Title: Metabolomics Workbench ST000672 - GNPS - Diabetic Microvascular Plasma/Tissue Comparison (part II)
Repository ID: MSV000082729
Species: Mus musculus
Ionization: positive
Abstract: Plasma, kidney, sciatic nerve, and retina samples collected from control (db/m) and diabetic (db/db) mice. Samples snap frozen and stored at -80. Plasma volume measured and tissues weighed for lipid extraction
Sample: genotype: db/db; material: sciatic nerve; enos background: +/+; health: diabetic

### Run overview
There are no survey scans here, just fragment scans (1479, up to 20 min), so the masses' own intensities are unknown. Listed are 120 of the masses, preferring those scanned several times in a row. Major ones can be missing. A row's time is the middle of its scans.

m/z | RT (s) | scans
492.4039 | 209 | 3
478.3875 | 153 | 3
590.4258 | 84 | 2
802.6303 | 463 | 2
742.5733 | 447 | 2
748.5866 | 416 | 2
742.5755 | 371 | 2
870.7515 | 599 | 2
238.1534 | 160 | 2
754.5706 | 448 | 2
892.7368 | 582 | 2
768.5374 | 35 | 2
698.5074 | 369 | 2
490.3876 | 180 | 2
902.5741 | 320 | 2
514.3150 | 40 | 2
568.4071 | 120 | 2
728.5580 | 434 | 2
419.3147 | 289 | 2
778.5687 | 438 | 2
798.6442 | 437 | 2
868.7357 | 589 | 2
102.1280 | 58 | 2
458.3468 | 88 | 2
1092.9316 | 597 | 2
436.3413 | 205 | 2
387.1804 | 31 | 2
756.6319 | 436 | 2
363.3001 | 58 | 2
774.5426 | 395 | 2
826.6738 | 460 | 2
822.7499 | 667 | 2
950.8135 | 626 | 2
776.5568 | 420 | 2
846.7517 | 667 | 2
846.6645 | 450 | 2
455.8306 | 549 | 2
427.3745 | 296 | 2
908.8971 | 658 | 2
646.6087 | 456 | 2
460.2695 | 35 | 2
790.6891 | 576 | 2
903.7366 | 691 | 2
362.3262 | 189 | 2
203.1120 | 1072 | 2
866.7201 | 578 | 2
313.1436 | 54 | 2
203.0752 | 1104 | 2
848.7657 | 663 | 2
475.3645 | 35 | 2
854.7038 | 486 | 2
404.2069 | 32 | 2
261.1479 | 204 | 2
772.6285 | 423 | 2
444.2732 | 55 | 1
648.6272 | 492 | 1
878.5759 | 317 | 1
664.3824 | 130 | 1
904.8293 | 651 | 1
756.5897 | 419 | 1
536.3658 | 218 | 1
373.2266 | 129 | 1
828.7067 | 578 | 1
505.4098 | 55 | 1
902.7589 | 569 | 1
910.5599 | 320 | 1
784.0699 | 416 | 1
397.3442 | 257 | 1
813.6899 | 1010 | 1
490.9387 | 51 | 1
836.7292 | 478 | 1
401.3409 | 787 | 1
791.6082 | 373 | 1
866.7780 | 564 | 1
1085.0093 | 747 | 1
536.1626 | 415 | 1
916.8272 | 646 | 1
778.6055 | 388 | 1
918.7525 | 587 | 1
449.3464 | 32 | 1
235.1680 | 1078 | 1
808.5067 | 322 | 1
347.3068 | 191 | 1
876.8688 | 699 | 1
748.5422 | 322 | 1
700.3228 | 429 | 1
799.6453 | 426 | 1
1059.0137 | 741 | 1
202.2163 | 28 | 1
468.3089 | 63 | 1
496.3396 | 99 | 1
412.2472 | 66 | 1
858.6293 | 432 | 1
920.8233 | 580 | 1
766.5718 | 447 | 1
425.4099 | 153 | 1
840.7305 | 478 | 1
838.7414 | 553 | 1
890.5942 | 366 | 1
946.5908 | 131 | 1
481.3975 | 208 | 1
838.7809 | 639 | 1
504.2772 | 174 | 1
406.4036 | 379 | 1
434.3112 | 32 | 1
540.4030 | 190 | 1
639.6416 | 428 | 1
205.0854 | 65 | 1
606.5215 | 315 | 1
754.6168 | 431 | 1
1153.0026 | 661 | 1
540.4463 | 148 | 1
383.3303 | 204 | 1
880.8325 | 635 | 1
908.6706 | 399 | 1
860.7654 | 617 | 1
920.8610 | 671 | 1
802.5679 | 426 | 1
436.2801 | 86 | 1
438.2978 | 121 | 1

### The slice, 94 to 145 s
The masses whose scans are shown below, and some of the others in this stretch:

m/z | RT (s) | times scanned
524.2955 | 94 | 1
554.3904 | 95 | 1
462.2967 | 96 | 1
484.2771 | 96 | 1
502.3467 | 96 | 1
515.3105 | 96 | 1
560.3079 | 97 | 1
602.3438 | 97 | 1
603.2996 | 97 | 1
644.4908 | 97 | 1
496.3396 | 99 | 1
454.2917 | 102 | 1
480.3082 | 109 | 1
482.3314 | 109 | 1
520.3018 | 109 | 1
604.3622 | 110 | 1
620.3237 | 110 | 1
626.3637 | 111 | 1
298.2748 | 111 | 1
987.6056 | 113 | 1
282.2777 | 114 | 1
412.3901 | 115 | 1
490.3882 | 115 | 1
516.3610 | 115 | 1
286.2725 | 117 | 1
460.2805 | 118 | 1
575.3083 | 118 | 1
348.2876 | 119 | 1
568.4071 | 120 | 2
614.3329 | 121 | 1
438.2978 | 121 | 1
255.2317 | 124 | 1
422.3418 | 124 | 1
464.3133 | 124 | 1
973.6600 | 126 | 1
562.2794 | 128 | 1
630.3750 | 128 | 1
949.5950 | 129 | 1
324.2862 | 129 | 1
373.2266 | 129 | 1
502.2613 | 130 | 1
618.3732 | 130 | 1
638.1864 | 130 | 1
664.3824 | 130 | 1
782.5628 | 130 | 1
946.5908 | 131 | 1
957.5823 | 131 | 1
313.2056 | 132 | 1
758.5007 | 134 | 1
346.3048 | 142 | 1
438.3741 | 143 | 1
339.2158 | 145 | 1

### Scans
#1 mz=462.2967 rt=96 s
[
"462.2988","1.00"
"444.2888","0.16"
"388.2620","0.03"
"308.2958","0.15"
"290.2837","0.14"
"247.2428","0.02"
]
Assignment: Mass differences fit H2O to 444.2888. Tentatively the lipid LPE O-18:3 (C23H44NO6P, [M+H]+). Another ion of the same compound would help confirm this.

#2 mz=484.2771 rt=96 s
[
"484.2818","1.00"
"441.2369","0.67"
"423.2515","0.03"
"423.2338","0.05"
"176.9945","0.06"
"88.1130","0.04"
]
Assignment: Comes out with scan 1, and together they fit one molecule, C23H44NO6P, as [M+H]+ there and [M+Na]+ here. Assigned ions: 441.2369 C21H39NaO6P+, 88.1130 C5H14N+. Likely the lipid LPE O-18:3 (C23H44NO6P, [M+Na]+).

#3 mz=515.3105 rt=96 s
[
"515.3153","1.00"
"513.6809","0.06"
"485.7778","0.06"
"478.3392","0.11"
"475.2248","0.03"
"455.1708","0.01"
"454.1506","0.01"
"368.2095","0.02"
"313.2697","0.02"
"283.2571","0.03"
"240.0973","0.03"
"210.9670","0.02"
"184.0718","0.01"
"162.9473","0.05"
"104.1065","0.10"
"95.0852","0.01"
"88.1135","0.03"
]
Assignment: Low-mass fragments fit 104.1065 C5H14NO+, 95.0852 C7H11+. Often a marker: 104.1065 (choline); isomers are possible.

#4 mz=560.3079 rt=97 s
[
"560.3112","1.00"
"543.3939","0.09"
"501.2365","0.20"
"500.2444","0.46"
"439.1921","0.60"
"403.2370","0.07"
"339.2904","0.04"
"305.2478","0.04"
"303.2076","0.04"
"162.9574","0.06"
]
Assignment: Mass differences fit C3H9N to 501.2365. Fragment formulas: 501.2365 C23H43KO7P+, 403.2370 C19H41KO4P+, 339.2904 C21H39O3+, 305.2478 C20H33O2+. Ion formula probably C26H52KNO7P+.

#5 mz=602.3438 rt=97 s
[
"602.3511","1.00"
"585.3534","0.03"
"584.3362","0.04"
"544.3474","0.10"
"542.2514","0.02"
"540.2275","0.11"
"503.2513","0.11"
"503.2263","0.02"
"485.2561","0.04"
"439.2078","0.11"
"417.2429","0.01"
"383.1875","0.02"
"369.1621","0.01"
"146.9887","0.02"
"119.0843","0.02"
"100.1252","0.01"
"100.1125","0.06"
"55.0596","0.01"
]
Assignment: Mass differences fit H2O to 584.3362. Low-mass fragments fit 100.1125 C6H14N+.

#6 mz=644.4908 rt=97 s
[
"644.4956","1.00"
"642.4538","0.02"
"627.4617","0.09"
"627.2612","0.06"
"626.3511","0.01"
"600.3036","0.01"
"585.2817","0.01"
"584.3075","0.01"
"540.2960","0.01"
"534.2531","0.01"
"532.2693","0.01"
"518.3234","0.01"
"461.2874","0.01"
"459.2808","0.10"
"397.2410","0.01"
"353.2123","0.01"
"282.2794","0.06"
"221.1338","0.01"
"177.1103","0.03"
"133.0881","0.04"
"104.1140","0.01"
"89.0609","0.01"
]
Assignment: Assigned product ions: 459.2808 C20H43O11+, 282.2794 C18H36NO+. Ion formula probably C32H70NO11+.

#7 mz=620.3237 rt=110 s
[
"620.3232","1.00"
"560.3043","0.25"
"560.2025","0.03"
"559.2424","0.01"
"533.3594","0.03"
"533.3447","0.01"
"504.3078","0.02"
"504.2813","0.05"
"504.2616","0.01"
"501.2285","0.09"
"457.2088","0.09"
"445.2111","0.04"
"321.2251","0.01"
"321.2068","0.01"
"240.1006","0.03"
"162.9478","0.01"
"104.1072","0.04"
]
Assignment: Mass differences fit C2H4O2 to 560.3043. Low-mass fragments fit 104.1072 C5H14NO+.

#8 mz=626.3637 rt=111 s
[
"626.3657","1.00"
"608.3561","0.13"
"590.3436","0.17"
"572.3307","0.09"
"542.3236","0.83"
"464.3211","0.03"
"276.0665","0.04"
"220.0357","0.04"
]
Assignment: Mass differences fit H2O to 608.3561, 2 H2O to 590.3436.

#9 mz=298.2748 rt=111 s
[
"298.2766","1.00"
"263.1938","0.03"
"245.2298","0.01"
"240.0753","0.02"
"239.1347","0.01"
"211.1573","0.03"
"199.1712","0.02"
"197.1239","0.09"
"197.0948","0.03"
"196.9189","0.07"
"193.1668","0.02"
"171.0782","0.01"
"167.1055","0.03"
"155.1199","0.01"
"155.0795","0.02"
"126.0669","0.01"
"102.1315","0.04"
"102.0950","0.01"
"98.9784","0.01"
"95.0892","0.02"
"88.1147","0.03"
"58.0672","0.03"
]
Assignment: The ion is C18H36NO2+. A better scan would help confirm this.

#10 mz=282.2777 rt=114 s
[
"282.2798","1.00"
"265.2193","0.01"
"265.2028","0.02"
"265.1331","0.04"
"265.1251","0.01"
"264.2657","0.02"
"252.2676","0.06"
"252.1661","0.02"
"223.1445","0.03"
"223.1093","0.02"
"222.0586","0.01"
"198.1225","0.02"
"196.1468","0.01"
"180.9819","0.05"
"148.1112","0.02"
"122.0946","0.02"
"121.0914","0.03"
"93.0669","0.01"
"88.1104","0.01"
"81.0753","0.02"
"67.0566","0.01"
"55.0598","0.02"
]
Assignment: Mass differences fit CH2O to 252.2676. Ion formula probably C18H36NO+.

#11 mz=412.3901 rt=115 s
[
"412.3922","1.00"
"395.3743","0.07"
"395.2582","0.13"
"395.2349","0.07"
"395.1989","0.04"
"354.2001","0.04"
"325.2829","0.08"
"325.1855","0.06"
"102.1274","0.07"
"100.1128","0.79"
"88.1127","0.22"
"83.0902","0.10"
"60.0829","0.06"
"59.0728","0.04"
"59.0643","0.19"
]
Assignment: Low-mass fragments fit 102.1274 C6H16N+, 100.1128 C6H14N+, 88.1127 C5H14N+. Candidate ion formulas, none certain: C29H50N+ 0.23.

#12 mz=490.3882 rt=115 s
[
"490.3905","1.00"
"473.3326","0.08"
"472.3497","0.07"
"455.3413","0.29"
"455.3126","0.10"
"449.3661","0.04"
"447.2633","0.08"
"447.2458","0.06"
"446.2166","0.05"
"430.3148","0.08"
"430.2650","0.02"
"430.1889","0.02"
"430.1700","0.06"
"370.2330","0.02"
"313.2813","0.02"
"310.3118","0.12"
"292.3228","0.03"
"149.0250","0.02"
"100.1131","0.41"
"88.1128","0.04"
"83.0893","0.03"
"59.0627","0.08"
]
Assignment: Ion formula probably C30H52NO4+.

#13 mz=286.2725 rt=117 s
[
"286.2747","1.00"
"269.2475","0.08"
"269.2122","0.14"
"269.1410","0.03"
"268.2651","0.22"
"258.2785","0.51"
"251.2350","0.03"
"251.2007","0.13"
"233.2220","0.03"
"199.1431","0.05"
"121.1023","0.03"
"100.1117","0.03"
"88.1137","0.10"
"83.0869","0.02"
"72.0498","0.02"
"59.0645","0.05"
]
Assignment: Mass differences fit NH3 to 269.2475, CO to 258.2785. Ion formula probably C17H36NO2+. A better scan would help confirm this.

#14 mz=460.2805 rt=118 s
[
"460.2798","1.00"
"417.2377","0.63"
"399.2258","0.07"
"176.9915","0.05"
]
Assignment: Peaks explained: 417.2377 C19H39NaO6P+, 399.2258 C19H37NaO5P+. Tentatively the lipid LPE O-16:1 (C21H44NO6P, [M+Na]+).

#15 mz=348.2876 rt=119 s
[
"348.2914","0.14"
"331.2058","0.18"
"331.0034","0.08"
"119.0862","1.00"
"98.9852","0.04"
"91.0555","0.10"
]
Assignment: Assigned product ions: 119.0862 C9H11+, 91.0555 C7H7+. The ion is C22H38NO2+.

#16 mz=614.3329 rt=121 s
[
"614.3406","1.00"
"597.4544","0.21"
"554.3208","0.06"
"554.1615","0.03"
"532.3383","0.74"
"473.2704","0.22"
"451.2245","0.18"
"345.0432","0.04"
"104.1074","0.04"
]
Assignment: Low-mass fragments fit 104.1074 C5H14NO+. Candidate ion formulas, none certain: C34H48NO9+ 0.09.

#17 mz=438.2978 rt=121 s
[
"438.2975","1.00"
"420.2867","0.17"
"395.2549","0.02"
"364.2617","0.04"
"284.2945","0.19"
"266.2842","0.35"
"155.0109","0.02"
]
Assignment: Elutes with scan 14, and the two masses fit one molecule, C21H44NO6P, as [M+Na]+ there and [M+H]+ here. Neutral losses: H2O (water) to 420.2867, C3H6O2 (methyl acetate or propionic acid) to 364.2617. Lipid LPE O-16:1 (C21H44NO6P, [M+H]+), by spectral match.

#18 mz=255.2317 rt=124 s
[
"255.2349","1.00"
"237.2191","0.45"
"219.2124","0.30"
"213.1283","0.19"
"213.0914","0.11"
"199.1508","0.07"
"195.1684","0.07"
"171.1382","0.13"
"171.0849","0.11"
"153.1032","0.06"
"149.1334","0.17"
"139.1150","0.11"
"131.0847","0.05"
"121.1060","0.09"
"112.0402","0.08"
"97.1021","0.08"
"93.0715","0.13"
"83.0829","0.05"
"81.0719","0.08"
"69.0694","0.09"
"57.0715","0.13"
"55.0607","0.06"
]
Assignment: Mass differences fit 2 H2O to 219.2124. Low-mass fragments fit 97.1021 C7H13+, 69.0694 C5H9+.

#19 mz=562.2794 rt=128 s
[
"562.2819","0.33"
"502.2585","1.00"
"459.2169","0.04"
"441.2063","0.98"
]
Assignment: Mass differences fit C2H4O2 to 502.2585. Candidate ion formulas, none certain: C33H40NO7+ 0.20.

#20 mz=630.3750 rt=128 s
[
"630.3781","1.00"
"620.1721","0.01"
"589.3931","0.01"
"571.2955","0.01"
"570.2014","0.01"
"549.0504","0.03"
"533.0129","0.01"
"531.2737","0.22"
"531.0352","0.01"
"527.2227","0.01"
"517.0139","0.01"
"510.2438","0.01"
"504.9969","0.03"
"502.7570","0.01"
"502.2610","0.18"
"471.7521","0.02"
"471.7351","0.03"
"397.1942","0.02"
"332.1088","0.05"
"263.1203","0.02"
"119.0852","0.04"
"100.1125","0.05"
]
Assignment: Low-mass fragments fit 119.0852 C9H11+, 100.1125 C6H14N+.

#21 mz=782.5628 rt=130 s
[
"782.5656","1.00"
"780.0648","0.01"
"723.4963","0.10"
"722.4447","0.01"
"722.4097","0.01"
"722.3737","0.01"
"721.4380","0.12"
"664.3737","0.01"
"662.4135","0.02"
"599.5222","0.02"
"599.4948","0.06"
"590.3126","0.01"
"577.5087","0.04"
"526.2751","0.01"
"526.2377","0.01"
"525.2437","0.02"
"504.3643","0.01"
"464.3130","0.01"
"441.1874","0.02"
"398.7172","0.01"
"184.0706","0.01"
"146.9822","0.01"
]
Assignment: Mass differences fit C3H9N to 723.4963. Fragment formulas: 723.4963 C39H73NaO8P+, 504.3643 C28H51NNaO5+, 146.9822 C2H5NaO4P+. Ion formula probably C42H82NNaO8P+.

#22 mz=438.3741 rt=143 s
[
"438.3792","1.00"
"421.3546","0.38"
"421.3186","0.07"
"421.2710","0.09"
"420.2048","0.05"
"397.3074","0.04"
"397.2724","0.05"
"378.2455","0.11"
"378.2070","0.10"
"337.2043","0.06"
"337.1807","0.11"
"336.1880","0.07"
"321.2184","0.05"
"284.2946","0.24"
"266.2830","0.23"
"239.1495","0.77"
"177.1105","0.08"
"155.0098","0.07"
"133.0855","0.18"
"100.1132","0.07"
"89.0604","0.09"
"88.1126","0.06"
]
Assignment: C23H52NO6+; most likely C23H48O6 as [M+NH4]+. No structure assigned. A better scan would help confirm this.
Candidates for C23H48O6 [M+NH4]+, with the chance of each:
0.33 2-[2-[2-[2-(2-tridecoxyethoxy)ethoxy]ethoxy]ethoxy]ethanol, CCCCCCCCCCCCCOCCOCCOCCOCCOCCO
0.67 something else

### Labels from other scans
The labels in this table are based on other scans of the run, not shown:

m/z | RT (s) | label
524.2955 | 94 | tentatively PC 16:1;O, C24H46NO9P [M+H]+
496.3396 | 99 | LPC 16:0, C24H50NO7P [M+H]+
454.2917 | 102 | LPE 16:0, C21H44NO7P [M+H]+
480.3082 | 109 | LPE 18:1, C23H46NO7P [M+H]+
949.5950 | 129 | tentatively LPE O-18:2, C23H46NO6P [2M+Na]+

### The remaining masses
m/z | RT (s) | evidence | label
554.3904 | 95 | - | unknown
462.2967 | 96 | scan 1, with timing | probably [M+H]+ of the molecule that gives 484.2771 (likely LPE O-18:3)
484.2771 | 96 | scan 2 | likely LPE O-18:3, C23H44NO6P [M+Na]+
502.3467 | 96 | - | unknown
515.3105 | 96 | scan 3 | unknown
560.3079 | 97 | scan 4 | tentatively C26H52KNO7P+
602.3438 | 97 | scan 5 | unknown
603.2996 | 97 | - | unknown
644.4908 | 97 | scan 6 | tentatively C32H70NO11+
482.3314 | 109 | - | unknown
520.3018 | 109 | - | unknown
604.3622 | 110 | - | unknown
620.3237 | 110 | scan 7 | unknown
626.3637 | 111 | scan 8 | unknown
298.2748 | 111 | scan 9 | probably C18H36NO2+
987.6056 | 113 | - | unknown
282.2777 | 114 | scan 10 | tentatively C18H36NO+
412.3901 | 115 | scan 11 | unknown
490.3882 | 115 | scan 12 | tentatively C30H52NO4+
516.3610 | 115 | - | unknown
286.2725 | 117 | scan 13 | tentatively C17H36NO2+
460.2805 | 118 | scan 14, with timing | probably [M+Na]+ of the molecule that gives 438.2978 (putatively LPE O-16:1)
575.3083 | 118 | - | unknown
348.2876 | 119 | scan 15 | C22H38NO2+
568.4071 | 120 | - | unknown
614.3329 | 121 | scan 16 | unknown
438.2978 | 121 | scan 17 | putatively LPE O-16:1, C21H44NO6P [M+H]+
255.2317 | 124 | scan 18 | unknown
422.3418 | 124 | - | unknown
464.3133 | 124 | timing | probably [M+H]+ of the molecule that gives 949.5950 (tentatively LPE O-18:2)
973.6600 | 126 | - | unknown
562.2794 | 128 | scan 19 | unknown
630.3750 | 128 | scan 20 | unknown
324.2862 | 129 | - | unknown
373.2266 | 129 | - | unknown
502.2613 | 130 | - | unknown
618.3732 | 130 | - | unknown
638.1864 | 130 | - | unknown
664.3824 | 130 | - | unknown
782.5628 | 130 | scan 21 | tentatively C42H82NNaO8P+
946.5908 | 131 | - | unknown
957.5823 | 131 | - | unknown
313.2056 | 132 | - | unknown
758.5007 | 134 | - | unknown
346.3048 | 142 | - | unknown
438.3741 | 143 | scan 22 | probably C23H48O6 [M+NH4]+
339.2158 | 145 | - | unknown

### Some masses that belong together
- At 96 s, 2 masses probably come from one molecule, likely LPE O-18:3 (C23H44NO6P): 484.2771 [M+Na]+ and 462.2967 [M+H]+.
- At 121 s, 2 masses probably come from one molecule, putatively LPE O-16:1 (C21H44NO6P): 438.2978 [M+H]+ and 460.2805 [M+Na]+.
- At 129 s, 2 masses probably come from one molecule, tentatively LPE O-18:2 (C23H46NO6P): 949.5950 [2M+Na]+ and 464.3133 [M+H]+.